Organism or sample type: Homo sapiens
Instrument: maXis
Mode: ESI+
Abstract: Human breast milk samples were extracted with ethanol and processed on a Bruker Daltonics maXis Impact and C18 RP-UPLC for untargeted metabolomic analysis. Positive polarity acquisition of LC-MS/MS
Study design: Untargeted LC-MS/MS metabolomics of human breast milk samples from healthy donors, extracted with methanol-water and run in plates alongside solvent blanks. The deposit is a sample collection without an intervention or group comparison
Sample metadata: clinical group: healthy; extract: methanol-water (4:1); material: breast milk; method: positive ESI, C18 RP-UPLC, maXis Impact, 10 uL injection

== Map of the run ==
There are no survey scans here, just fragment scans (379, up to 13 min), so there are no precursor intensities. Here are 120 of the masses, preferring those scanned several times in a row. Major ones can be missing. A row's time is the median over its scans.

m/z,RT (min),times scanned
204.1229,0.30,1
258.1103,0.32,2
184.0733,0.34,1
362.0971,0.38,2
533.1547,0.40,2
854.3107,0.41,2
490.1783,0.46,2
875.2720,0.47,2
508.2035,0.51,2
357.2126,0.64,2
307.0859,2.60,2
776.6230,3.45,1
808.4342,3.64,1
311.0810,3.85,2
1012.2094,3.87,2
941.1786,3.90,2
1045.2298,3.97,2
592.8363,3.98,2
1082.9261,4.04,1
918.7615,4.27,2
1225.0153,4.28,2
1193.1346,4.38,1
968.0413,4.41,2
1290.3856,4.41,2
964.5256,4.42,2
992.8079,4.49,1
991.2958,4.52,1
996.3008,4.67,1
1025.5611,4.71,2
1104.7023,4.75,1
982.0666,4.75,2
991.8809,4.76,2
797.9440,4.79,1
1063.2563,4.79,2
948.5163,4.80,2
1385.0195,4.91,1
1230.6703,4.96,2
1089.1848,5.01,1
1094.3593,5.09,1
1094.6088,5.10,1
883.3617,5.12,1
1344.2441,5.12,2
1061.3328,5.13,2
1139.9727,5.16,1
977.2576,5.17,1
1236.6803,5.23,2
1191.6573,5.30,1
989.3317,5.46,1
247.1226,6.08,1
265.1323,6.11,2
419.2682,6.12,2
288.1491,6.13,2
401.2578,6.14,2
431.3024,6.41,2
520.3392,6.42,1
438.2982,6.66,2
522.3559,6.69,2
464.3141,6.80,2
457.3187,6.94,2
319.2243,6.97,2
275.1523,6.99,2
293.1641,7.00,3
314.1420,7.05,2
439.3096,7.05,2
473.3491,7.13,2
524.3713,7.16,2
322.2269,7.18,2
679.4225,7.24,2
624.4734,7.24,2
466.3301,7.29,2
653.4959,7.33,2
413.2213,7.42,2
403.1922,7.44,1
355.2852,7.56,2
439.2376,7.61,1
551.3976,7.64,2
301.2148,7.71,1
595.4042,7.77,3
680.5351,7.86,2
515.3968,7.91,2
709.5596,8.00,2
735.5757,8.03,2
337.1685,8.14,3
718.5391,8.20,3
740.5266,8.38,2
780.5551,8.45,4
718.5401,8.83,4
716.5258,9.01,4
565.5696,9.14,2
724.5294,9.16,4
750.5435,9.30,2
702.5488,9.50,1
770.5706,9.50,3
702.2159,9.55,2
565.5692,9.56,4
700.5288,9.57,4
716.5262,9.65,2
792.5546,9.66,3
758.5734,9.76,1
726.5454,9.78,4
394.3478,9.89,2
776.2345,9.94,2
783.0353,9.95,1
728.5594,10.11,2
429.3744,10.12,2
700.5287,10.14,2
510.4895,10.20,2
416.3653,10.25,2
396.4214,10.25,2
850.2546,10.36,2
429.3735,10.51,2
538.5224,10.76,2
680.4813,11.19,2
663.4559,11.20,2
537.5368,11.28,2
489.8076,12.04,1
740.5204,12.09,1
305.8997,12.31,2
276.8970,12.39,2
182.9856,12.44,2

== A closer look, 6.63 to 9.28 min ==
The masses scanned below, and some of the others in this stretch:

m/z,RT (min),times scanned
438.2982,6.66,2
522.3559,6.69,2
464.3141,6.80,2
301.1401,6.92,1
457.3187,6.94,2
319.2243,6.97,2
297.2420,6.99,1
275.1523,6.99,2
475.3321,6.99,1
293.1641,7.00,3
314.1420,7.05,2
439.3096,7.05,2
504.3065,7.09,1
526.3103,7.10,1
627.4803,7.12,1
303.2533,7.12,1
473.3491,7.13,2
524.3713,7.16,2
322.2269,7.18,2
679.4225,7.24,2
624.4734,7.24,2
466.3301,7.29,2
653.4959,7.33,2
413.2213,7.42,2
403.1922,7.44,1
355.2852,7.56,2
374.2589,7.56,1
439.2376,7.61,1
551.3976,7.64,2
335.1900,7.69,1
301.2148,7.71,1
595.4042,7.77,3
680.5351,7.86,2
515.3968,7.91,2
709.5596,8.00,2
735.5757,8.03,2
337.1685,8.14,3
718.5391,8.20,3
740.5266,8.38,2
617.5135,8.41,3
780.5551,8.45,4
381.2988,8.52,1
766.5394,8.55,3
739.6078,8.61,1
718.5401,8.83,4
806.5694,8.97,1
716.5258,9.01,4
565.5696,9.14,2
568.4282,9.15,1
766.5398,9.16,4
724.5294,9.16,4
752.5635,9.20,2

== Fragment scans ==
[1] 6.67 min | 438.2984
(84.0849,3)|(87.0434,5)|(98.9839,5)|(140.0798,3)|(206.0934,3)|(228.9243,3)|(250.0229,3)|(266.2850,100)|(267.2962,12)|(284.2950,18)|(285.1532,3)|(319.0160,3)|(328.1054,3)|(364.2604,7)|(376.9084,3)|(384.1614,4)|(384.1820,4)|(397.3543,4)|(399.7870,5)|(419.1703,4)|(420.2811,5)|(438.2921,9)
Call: Likely the lipid LPE O-16:1 (C21H44NO6P, [M+H]+).
Peak formulas, by exact mass: 87.0434: C4H7O2+; 98.9839: H4O4P+; 266.2850: C18H36N+; 284.2950: C18H38NO+; 364.2604: C18H39NO4P+ (loss of C3H6O2)

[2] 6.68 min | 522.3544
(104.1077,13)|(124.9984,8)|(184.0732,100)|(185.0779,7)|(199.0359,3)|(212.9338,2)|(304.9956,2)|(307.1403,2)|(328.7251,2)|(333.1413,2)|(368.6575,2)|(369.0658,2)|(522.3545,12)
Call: lysophosphatidylcholine; LPC 18:1; C26H52NO7P; [M+H]+.
Peak formulas, by exact mass: 104.1077: C5H14NO+; 184.0732: C5H15NO4P+; 522.3545: C26H53NO7P+ precursor

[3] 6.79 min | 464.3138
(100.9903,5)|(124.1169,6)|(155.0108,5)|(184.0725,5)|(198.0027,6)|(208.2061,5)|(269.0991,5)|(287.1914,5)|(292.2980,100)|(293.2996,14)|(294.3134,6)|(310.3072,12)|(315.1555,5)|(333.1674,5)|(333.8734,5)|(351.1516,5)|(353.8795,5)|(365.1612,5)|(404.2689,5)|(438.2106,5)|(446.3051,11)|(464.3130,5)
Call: Composition C23H47NO6P+; not identified further.

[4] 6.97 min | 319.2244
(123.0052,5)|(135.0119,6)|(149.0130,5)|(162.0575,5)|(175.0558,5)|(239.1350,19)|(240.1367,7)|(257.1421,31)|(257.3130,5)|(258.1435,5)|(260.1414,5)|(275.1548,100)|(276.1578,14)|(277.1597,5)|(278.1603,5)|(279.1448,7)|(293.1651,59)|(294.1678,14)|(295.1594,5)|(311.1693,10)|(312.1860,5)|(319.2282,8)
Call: Ion formula probably C18H32NaO3+. Another ion of the same compound would help confirm this. Much of the strong signal is not assigned to this ion.

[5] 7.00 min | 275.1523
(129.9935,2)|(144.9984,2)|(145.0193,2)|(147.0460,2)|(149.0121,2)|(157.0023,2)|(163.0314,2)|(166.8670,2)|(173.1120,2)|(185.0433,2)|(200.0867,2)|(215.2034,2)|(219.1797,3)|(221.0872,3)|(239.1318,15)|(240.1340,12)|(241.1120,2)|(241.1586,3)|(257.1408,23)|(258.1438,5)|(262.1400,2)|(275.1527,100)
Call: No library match. No confident formula. Precursor loses H2O to 257.1408, 2 H2O to 239.1318.

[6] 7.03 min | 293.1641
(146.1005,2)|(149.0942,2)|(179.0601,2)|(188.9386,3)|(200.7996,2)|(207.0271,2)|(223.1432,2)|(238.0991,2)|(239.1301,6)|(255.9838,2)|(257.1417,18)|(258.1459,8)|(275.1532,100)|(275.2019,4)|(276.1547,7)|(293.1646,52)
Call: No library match. Tentative formulas, best first: C19H21N2O+ 0.97. Top candidate: [M+H]+ of C19H20N2O. Precursor loses H2O to 275.1532.

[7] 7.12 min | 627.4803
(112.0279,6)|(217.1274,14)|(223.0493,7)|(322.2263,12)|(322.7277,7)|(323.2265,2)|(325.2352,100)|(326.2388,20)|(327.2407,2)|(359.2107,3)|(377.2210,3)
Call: Composition C34H68NaO8+; not identified further. Class: Glycerolipids.
Peak formulas, by exact mass: 325.2352: C17H34NaO4+

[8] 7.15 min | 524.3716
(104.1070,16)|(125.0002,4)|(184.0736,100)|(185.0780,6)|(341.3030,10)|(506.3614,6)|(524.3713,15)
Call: Level 3: LPC 18:0 | C26H54NO7P | [M+H]+. The spectrum gives chain length, not branching or attachment site.
Peak formulas, by exact mass: 104.1070: C5H14NO+; 184.0736: C5H15NO4P+; 506.3614: C26H53NO6P+ (loss of H2O); 524.3713: C26H55NO7P+ precursor

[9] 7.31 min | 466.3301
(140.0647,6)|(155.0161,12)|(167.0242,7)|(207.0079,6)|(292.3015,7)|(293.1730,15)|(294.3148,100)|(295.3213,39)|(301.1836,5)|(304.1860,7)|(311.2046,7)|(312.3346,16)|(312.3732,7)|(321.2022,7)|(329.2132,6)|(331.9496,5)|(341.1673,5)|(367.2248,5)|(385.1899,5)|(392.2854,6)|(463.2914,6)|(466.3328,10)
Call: Tentatively the lipid LPE O-18:1 (C23H48NO6P, [M+H]+).
Peak formulas, by exact mass: 292.3015: C20H38N+; 294.3148: C20H40N+; 367.2248: C17H36O6P+ (loss of C6H13N); 466.3328: C23H49NO6P+ precursor

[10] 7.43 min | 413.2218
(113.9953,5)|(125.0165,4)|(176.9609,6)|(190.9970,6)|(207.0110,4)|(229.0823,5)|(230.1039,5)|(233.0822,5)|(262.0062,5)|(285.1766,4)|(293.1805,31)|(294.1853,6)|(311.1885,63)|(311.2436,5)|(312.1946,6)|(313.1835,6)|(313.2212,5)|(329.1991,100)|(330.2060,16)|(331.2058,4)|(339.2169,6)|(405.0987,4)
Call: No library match. Tentative formulas, best first: C19H33N4O4S+ 0.11.

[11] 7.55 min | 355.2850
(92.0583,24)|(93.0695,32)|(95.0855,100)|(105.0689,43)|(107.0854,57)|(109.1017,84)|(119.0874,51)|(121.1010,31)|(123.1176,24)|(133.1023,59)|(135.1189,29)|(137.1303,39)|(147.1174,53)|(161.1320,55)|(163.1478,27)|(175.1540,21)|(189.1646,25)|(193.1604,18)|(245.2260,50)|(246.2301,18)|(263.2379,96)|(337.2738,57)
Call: Likely formula C21H38O4 ([M+H]+, ion C21H39O4+). Class: Fatty Acyls.
Peak formulas, by exact mass: 93.0695: C7H9+; 95.0855: C7H11+; 107.0854: C8H11+; 109.1017: C8H13+; 121.1010: C9H13+; 123.1176: C9H15+; 147.1174: C11H15+; 161.1320: C12H17+; 163.1478: C12H19+; 189.1646: C14H21+; 245.2260: C18H29+; 263.2379: C18H31O+ (loss of C3H8O3); 337.2738: C21H37O3+ (loss of H2O)

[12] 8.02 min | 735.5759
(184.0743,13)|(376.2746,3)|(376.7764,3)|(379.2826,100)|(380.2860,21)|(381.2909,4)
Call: Composition C42H80NaO8+; not identified further. Class: Glycerolipids.

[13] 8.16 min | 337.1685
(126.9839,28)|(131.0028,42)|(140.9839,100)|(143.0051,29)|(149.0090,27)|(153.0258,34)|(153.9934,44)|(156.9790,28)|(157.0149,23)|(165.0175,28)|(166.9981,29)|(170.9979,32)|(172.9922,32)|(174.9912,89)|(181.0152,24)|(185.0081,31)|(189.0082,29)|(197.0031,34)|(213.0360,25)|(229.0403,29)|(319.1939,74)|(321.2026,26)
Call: Reads as metal adduct ion. A better scan would help confirm this.

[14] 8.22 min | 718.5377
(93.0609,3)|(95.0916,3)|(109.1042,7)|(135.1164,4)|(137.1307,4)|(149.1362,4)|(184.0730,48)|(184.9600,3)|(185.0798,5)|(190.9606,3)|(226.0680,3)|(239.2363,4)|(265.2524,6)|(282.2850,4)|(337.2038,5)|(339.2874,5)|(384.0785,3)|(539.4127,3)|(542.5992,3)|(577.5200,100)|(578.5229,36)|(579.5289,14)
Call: Composition C39H77NO8P+; not identified further. Class: Glycerophospholipids.
Peak formulas, by exact mass: 184.0730: C5H15NO4P+; 239.2363: C16H31O+; 265.2524: C18H33O+; 577.5200: C37H69O4+

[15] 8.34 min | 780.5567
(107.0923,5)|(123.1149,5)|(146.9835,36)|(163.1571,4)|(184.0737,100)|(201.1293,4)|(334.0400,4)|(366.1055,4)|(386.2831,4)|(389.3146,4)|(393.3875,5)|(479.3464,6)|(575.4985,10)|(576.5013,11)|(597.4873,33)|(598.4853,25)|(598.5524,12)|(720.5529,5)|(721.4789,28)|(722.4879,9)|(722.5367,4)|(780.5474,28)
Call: Ion formula probably C42H80NNaO8P+. Class: Glycerophospholipids.
Peak formulas, by exact mass: 146.9835: C4H4O4P+; 598.5524: C38H73NNaO2+; 721.4789: C39H71NaO8P+ (loss of C3H9N); 780.5474: C42H80NNaO8P+ precursor

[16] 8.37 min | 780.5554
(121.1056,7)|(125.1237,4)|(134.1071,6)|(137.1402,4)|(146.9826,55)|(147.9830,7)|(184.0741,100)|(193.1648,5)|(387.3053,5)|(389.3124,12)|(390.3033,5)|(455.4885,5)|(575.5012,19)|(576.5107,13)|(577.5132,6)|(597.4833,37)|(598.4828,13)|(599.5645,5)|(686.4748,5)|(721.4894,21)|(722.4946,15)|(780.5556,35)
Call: Tentatively the lipid PC 36:5 (C44H78NO8P, [M+H]+).
Peak formulas, by exact mass: 184.0741: C5H15NO4P+; 387.3053: C29H39+; 575.5012: C37H67O4+; 576.5107: C33H71NO4P+; 597.4833: C32H70O7P+; 686.4748: C37H69NO8P+ (loss of C7H10); 780.5556: C44H79NO8P+ precursor

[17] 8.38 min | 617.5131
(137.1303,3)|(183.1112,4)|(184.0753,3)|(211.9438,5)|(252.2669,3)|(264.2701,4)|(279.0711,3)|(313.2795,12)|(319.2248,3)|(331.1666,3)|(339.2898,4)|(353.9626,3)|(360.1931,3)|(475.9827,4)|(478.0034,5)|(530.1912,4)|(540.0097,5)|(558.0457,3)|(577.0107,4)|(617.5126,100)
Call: Ion formula probably C37H70NaO5+. A better scan would help confirm this.

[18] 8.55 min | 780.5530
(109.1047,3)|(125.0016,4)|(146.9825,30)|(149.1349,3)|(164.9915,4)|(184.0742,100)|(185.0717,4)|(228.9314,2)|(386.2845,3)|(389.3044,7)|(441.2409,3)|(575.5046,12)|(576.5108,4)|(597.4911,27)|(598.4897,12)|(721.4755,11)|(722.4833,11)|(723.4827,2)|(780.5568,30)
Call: Ion formula probably C42H80NNaO8P+. Class: Glycerophospholipids.
Peak formulas, by exact mass: 146.9825: C2H5NaO4P+; 575.5046: C37H67O4+; 597.4911: C39H65O4+; 721.4755: C39H71NaO8P+ (loss of C3H9N); 722.4833: C39H72NaO8P+•; 780.5568: C42H80NNaO8P+ precursor

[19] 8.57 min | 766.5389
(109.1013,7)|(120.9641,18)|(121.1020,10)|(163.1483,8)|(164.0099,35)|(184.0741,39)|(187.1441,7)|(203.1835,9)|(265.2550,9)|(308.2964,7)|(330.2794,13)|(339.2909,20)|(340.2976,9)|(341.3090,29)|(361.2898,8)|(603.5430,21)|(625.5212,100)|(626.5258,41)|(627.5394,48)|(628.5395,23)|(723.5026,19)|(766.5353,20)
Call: Composition C43H77NO8P+; not identified further.
Peak formulas, by exact mass: 109.1013: C8H13+; 121.1020: C9H13+; 163.1483: C12H19+; 164.0099: C4H7NO4P+; 184.0741: C5H15NO4P+; 308.2964: C20H38NO+; 330.2794: C22H36NO+; 339.2909: C21H39O3+; 341.3090: C24H39N+•; 361.2898: C27H37+; 625.5212: C41H69O4+; 628.5395: C41H72O4+•; 766.5353: C43H77NO8P+ precursor

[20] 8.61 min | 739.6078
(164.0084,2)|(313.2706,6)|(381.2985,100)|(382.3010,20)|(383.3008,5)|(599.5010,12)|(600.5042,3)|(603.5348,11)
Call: Composition C42H84NaO8+; not identified further.

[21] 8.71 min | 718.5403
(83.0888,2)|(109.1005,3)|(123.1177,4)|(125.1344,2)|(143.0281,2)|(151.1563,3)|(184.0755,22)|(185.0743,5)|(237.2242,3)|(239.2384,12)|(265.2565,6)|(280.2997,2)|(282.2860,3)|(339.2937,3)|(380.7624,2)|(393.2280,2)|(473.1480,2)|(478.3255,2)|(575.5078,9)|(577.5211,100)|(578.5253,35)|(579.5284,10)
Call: Composition C39H77NO8P+; not identified further. Class: Glycerophospholipids.
Peak formulas, by exact mass: 184.0755: C12H10NO+; 577.5211: C37H69O4+

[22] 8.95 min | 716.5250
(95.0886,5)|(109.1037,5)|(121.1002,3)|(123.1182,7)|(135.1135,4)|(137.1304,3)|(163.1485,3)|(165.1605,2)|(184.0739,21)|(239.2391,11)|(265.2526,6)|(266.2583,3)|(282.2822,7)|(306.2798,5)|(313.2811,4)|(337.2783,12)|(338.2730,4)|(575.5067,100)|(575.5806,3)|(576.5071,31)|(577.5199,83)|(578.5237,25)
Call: Composition C39H75NO8P+; not identified further. Class: Glycerophospholipids.
Peak formulas, by exact mass: 184.0739: C5H15NO4P+; 265.2526: C18H33O+; 306.2798: C20H36NO+; 337.2783: C24H35N+•; 575.5067: C37H67O4+; 577.5199: C37H69O4+

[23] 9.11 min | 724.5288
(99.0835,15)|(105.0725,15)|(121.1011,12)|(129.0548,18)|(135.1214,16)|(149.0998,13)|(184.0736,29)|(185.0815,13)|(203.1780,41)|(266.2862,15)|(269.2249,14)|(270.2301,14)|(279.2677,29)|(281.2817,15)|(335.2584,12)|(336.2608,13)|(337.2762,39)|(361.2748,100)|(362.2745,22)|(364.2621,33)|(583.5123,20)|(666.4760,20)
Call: Composition C41H75NO7P+; not identified further. Class: Glycerophospholipids.
Peak formulas, by exact mass: 121.1011: C9H13+; 129.0548: C6H9O3+; 184.0736: C5H15NO4P+; 185.0815: C9H13O4+; 279.2677: C19H35O+; 335.2584: C21H35O3+; 337.2762: C24H35N+•; 361.2748: C23H37O3+

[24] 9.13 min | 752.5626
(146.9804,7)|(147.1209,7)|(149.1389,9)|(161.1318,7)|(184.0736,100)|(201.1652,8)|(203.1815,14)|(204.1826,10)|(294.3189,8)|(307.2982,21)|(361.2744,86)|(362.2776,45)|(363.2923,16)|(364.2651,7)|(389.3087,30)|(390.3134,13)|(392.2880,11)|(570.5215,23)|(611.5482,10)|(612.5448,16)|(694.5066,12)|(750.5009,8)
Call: Composition C43H79NO7P+; not identified further.
Peak formulas, by exact mass: 161.1318: C12H17+; 184.0736: C5H15NO4P+; 307.2982: C21H39O+; 361.2744: C23H37O3+; 363.2923: C26H37N+•; 364.2651: C25H34NO+; 389.3087: C28H39N+•; 612.5448: C41H72O3+•

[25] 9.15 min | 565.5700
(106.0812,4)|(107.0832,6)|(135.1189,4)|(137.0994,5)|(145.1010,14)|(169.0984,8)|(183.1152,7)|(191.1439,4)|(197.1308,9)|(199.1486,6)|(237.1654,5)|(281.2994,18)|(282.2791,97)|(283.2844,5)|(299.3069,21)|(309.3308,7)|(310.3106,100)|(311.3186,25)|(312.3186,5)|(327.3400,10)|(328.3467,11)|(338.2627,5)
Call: Tentatively N-[2-(hexadecanoylamino)ethyl]octadecanamide, CCCCCCCCCCCCCCCCCC(=O)NCCNC(=O)CCCCCCCCCCCCCCC or a related isomer (C36H72N2O2, [M+H]+). A better scan would help confirm this.
Peak formulas, by exact mass: 145.1010: C11H13+; 191.1439: C13H19O+; 199.1486: C15H19+; 282.2791: C18H36NO+; 299.3069: C18H39N2O+; 310.3106: C20H40NO+

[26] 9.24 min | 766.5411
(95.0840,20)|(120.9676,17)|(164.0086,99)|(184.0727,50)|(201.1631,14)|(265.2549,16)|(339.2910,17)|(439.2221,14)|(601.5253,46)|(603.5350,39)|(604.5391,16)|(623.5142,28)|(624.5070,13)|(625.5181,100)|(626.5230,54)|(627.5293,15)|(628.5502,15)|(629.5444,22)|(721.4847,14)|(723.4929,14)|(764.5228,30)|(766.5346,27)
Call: Composition C43H77NO8P+; not identified further.

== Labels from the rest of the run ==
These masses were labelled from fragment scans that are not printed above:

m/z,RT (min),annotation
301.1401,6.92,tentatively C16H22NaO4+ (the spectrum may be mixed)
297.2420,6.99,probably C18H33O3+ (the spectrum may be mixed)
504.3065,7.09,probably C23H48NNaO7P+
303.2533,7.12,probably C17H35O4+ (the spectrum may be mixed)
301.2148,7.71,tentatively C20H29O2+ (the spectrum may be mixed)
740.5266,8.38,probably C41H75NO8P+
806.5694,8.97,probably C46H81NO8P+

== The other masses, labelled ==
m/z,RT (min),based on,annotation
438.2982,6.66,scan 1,"likely LPE O-16:1, C21H44NO6P [M+H]+"
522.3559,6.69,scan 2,"LPC 18:1, C26H52NO7P [M+H]+"
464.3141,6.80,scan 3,probably C23H47NO6P+
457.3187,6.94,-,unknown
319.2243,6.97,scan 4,tentatively C18H32NaO3+ (the spectrum may be mixed)
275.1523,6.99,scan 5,unknown
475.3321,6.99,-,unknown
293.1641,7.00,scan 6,unknown
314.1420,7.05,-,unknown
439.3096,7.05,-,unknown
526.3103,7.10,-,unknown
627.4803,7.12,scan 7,C34H68NaO8+
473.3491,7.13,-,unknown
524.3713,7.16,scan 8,"LPC 18:0, C26H54NO7P [M+H]+"
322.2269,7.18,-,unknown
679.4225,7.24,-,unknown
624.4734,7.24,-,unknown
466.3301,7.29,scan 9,"tentatively LPE O-18:1, C23H48NO6P [M+H]+"
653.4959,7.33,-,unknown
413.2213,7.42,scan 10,unknown
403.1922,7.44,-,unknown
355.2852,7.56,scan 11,probably C21H38O4 [M+H]+
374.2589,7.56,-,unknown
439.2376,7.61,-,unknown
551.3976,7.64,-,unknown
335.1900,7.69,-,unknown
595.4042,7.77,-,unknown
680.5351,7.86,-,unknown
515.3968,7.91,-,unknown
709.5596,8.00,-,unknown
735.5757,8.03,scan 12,C42H80NaO8+
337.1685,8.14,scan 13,probably a metal adduct ion
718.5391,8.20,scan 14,C39H77NO8P+
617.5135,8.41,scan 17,tentatively C37H70NaO5+
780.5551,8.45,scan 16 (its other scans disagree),"tentatively PC 36:5, C44H78NO8P [M+H]+"
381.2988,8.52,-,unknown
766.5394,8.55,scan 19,C43H77NO8P+
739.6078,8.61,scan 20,C42H84NaO8+
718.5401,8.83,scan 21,C39H77NO8P+
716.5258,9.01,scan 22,C39H75NO8P+
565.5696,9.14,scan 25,"tentatively N-[2-(hexadecanoylamino)ethyl]octadecanamide or an isomer, C36H72N2O2 [M+H]+, usually a lab contaminant"
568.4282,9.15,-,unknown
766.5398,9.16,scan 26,probably C43H77NO8P+
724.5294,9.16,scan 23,C41H75NO7P+
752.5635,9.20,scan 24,C43H79NO7P+